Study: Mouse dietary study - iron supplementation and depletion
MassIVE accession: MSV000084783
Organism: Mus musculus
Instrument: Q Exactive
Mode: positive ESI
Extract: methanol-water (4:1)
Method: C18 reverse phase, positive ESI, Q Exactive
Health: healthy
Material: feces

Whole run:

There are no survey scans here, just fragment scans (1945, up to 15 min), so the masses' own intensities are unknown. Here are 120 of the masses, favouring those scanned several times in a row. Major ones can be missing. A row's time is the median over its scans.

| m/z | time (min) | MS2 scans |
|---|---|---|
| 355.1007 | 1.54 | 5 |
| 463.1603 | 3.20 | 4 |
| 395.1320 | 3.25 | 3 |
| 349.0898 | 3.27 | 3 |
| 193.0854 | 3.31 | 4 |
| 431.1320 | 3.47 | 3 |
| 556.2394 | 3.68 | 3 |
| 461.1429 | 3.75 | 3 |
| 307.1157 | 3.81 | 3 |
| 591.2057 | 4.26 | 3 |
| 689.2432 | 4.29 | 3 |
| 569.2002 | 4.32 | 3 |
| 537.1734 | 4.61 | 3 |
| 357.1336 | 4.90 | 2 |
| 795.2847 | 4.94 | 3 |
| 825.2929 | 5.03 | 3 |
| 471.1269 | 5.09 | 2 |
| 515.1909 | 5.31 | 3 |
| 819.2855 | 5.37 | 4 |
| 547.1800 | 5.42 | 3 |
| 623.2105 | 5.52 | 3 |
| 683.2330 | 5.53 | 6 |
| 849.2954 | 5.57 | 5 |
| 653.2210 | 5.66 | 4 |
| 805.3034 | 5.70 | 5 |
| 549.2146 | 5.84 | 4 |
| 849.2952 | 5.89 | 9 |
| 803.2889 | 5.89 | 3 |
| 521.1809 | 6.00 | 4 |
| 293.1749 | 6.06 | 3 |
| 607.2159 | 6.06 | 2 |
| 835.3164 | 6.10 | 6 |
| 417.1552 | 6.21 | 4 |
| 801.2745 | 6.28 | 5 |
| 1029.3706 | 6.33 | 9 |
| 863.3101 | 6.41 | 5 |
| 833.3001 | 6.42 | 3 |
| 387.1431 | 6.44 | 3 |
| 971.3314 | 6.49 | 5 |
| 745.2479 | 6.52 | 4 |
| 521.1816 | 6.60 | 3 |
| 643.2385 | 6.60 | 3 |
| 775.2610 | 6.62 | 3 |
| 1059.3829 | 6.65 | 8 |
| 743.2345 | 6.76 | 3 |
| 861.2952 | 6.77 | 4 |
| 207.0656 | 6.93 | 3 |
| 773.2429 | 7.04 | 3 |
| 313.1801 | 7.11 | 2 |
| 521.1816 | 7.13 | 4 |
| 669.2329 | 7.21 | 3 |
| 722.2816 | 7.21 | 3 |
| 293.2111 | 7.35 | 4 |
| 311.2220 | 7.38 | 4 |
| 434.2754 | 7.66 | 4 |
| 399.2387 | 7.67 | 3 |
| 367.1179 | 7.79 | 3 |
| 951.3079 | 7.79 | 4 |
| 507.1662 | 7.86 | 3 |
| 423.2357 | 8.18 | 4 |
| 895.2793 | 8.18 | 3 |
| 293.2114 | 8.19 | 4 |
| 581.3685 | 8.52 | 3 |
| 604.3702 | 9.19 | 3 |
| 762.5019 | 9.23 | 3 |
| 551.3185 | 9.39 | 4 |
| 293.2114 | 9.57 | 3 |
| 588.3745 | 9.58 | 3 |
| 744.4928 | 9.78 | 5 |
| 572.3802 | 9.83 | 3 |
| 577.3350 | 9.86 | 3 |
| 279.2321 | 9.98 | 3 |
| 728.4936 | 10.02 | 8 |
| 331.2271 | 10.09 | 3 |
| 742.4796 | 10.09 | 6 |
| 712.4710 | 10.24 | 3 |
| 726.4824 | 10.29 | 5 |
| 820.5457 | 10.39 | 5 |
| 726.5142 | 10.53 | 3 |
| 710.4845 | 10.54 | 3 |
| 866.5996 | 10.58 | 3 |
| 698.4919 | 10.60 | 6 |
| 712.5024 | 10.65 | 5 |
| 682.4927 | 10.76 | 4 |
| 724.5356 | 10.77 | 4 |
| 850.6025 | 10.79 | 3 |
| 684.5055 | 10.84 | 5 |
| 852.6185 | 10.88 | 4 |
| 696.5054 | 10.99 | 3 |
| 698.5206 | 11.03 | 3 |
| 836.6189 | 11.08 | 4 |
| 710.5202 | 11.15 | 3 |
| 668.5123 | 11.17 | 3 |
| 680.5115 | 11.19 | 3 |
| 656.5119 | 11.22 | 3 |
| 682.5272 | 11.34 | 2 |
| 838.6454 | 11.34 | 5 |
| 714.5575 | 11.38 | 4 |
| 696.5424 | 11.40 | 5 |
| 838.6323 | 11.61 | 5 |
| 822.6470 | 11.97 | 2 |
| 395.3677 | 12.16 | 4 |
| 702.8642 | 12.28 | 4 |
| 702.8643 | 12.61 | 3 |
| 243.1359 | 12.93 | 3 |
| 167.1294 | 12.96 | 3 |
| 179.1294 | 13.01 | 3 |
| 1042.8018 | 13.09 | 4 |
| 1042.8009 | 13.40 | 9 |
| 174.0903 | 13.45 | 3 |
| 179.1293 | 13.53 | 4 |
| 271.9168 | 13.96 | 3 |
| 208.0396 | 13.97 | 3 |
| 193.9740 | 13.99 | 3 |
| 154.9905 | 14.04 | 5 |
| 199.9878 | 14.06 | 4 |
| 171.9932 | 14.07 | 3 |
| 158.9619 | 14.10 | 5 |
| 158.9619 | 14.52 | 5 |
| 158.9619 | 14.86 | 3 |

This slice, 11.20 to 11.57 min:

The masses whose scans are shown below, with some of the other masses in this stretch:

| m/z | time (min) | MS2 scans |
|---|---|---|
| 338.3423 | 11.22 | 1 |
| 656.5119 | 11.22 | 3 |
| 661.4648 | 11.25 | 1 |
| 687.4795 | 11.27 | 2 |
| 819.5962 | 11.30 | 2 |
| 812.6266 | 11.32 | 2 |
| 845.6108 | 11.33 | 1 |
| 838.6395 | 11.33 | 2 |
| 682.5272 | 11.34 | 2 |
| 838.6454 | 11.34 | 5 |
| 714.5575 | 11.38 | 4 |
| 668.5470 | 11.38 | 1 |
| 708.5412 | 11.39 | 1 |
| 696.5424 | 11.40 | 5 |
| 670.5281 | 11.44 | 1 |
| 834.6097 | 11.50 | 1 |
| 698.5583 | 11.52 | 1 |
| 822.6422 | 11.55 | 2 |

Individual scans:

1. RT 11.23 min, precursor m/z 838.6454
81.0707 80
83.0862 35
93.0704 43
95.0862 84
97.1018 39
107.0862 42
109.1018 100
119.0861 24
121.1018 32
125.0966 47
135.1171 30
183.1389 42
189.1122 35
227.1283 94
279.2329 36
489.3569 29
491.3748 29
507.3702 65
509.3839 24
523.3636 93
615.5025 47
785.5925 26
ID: By mass alone: 125.0966 C8H13O+, 109.1018 C8H13+, 95.0862 C7H11+, 93.0704 C7H9+, 81.0707 C6H9+. No formula scored well. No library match.

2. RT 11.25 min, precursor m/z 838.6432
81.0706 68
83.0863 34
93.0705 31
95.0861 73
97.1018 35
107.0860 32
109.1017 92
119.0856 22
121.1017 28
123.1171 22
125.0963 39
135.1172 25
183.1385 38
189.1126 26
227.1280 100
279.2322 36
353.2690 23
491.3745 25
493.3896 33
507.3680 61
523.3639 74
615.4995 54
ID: By mass alone: 125.0963 C8H13O+, 109.1017 C8H13+, 97.1018 C7H13+, 95.0861 C7H11+, 81.0706 C6H9+. No formula scored well. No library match.

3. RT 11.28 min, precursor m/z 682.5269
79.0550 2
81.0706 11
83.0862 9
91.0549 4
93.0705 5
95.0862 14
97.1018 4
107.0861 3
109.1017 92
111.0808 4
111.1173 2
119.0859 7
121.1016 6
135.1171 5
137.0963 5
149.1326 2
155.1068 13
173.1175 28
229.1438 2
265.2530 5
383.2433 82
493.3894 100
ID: Tentative composition C39H72NO8+.

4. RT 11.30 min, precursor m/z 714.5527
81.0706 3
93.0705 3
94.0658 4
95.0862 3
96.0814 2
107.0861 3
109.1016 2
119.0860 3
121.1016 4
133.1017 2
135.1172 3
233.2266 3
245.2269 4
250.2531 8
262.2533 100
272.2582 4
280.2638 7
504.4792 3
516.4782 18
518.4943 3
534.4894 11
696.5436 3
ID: Precursor loses C6H12O6 to 534.4894. A weak lead: HexCer 34:2;O3, C40H75NO9, [M+H]+. Confidence 0.63.

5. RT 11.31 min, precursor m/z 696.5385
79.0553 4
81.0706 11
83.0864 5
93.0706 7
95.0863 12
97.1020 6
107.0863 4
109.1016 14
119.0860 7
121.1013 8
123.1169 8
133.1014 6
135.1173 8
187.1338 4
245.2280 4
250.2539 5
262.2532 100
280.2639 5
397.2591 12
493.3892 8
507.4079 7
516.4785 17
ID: A weak lead: HexCer 34:3;O2, C40H73NO8, [M+H]+. Confidence 0.54.

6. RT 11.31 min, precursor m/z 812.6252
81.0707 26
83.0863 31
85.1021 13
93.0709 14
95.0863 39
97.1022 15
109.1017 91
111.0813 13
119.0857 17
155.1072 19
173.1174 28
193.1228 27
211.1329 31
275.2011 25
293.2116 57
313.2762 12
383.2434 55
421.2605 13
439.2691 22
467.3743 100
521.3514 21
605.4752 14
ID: By mass alone: 155.1072 C9H15O2+, 109.1017 C8H13+, 95.0863 C7H11+, 83.0863 C6H11+, 81.0707 C6H9+. No formula scored well. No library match.

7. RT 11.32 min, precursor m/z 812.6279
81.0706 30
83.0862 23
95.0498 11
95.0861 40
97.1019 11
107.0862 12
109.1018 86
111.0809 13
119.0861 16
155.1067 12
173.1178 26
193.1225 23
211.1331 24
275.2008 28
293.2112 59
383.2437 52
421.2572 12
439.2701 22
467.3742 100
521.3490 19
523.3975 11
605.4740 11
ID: By mass alone: 173.1178 C9H17O3+, 109.1018 C8H13+, 95.0861 C7H11+, 83.0862 C6H11+, 81.0706 C6H9+. No formula scored well. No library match.

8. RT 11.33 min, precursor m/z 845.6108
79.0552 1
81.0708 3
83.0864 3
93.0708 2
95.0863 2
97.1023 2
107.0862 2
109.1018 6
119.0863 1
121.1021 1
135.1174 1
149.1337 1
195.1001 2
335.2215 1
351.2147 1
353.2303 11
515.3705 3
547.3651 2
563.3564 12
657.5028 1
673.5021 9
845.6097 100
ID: By mass alone: 135.1174 C10H15+, 121.1021 C9H13+, 109.1018 C8H13+, 107.0862 C8H11+, 95.0863 C7H11+. No formula scored well. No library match.

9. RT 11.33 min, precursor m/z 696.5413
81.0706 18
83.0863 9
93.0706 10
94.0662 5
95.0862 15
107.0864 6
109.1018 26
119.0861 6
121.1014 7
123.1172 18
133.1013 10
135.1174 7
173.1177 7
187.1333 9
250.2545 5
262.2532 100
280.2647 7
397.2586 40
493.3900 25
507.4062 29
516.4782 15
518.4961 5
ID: Precursor loses C6H12O6 to 516.4782. A weak lead: HexCer 34:3;O2, C40H73NO8, [M+H]+. This scan alone may not settle the call. Confidence 0.51.

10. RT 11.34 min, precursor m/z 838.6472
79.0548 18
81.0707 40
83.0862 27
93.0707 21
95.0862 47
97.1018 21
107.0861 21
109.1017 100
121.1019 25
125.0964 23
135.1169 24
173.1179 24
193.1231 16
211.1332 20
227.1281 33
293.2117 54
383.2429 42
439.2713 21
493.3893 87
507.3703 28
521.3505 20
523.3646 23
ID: By mass alone: 121.1019 C9H13+, 109.1017 C8H13+, 95.0862 C7H11+, 83.0862 C6H11+, 81.0707 C6H9+. No formula scored well. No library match.

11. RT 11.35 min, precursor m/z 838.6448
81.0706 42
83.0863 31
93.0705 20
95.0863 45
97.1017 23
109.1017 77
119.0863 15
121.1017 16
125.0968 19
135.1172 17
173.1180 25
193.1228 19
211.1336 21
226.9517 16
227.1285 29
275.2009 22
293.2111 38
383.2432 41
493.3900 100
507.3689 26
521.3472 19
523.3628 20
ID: By mass alone: 173.1180 C9H17O3+, 109.1017 C8H13+, 95.0863 C7H11+, 83.0863 C6H11+, 81.0706 C6H9+. No formula scored well. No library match.

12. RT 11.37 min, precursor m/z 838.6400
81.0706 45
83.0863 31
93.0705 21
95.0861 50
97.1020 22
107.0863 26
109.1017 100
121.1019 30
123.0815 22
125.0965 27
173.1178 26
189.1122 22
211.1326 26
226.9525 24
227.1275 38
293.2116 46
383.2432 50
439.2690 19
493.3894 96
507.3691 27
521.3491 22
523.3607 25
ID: By mass alone: 121.1019 C9H13+, 109.1017 C8H13+, 95.0861 C7H11+, 83.0863 C6H11+, 81.0706 C6H9+. No formula scored well. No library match.

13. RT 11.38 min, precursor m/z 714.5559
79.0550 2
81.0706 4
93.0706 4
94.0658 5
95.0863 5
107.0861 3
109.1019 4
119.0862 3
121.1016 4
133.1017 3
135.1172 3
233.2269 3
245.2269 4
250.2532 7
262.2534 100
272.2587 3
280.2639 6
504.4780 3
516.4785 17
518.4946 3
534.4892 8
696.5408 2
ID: A weak lead: HexCer 34:2;O3, C40H75NO9, [M+H]+. Confidence 0.63.

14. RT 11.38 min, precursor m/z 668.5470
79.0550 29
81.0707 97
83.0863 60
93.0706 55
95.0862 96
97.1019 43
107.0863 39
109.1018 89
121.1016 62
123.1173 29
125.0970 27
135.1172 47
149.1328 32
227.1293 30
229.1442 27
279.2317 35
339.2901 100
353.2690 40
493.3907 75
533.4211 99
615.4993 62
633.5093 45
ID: Tentative composition C39H74NO7+.

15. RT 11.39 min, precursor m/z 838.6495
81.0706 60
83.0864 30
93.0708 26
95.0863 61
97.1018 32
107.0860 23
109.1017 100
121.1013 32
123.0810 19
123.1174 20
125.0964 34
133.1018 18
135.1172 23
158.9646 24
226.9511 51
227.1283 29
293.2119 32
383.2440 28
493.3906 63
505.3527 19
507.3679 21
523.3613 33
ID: By mass alone: 125.0964 C8H13O+, 109.1017 C8H13+, 97.1018 C7H13+, 95.0863 C7H11+, 81.0706 C6H9+. No formula scored well. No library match.

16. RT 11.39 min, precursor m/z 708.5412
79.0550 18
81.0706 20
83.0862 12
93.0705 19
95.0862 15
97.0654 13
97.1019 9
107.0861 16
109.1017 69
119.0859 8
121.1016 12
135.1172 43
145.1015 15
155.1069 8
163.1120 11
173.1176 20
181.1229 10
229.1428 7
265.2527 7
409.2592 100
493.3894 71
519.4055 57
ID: Tentative composition C41H74NO8+.

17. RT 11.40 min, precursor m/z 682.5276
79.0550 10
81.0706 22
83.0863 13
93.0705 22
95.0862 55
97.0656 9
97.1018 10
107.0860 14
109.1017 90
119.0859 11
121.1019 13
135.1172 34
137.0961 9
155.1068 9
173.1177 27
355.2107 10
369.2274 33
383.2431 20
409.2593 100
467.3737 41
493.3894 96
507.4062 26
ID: Tentative composition C39H72NO8+.

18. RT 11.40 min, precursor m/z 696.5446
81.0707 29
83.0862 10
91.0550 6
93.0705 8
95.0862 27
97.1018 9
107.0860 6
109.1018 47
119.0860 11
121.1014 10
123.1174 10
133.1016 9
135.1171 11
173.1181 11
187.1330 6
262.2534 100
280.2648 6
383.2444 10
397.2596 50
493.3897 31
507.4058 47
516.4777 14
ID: By mass alone: 173.1181 C9H17O3+, 135.1171 C10H15+, 109.1018 C8H13+, 95.0862 C7H11+, 81.0707 C6H9+. No formula scored well. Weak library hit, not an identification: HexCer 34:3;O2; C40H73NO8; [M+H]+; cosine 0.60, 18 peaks.

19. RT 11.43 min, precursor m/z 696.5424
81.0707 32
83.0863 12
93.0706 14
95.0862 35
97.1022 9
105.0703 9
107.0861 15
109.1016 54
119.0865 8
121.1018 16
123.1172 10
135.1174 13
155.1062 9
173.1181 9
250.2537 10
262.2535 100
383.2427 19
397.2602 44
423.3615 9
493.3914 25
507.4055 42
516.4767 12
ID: Likely formula C40H73NO8 ([M+H]+, ion C40H74NO8+). Confidence 0.81. Class: Sphingolipids. This scan alone may not settle the call.

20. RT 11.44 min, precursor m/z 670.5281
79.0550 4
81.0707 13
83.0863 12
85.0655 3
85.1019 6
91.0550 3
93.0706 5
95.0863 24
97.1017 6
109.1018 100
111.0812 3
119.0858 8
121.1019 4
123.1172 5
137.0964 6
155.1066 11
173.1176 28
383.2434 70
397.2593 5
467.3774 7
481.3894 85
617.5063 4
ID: By mass alone: 173.1176 C9H17O3+, 119.0858 C9H11+, 109.1018 C8H13+, 95.0863 C7H11+, 83.0863 C6H11+. Ranked ion formulas (unconfirmed): C38H72NO8+ 0.27. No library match.

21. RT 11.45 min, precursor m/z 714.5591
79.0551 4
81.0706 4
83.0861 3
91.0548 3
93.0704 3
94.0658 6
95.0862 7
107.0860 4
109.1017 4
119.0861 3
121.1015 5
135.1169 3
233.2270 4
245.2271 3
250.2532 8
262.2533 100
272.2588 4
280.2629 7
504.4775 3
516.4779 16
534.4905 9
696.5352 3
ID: By mass alone: 121.1015 C9H13+, 95.0862 C7H11+, 94.0658 C6H8N+. Ranked ion formulas (unconfirmed): C44H77NO4P+ 0.21; C37H77N3NaO8+ 0.15. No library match.

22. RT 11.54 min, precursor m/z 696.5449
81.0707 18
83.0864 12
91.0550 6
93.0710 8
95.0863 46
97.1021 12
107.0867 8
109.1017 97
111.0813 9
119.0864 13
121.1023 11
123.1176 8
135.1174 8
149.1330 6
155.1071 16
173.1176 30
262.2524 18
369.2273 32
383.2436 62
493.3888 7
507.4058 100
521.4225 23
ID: By mass alone: 173.1176 C9H17O3+, 155.1071 C9H15O2+, 119.0864 C9H11+, 109.1017 C8H13+, 95.0863 C7H11+. No formula scored well. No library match.

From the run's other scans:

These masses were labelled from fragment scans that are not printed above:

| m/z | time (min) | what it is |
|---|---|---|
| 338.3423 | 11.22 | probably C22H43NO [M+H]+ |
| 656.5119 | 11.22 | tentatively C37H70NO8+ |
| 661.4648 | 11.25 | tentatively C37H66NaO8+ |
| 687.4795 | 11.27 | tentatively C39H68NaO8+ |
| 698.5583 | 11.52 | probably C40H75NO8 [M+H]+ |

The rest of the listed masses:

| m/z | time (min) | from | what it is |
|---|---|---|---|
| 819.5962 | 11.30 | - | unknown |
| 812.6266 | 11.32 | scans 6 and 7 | unknown |
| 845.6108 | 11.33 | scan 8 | unknown |
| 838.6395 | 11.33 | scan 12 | unknown |
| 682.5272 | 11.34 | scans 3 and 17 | tentatively C39H72NO8+ |
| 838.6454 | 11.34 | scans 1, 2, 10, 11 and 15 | unknown |
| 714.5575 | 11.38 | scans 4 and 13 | tentatively HexCer 34:2;O3, C40H75NO9 [M+H]+ |
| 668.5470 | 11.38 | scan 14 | tentatively C39H74NO7+ |
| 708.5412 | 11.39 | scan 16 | tentatively C41H74NO8+ |
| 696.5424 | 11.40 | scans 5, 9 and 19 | tentatively HexCer 34:3;O2, C40H73NO8 [M+H]+ |
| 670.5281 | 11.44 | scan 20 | unknown |
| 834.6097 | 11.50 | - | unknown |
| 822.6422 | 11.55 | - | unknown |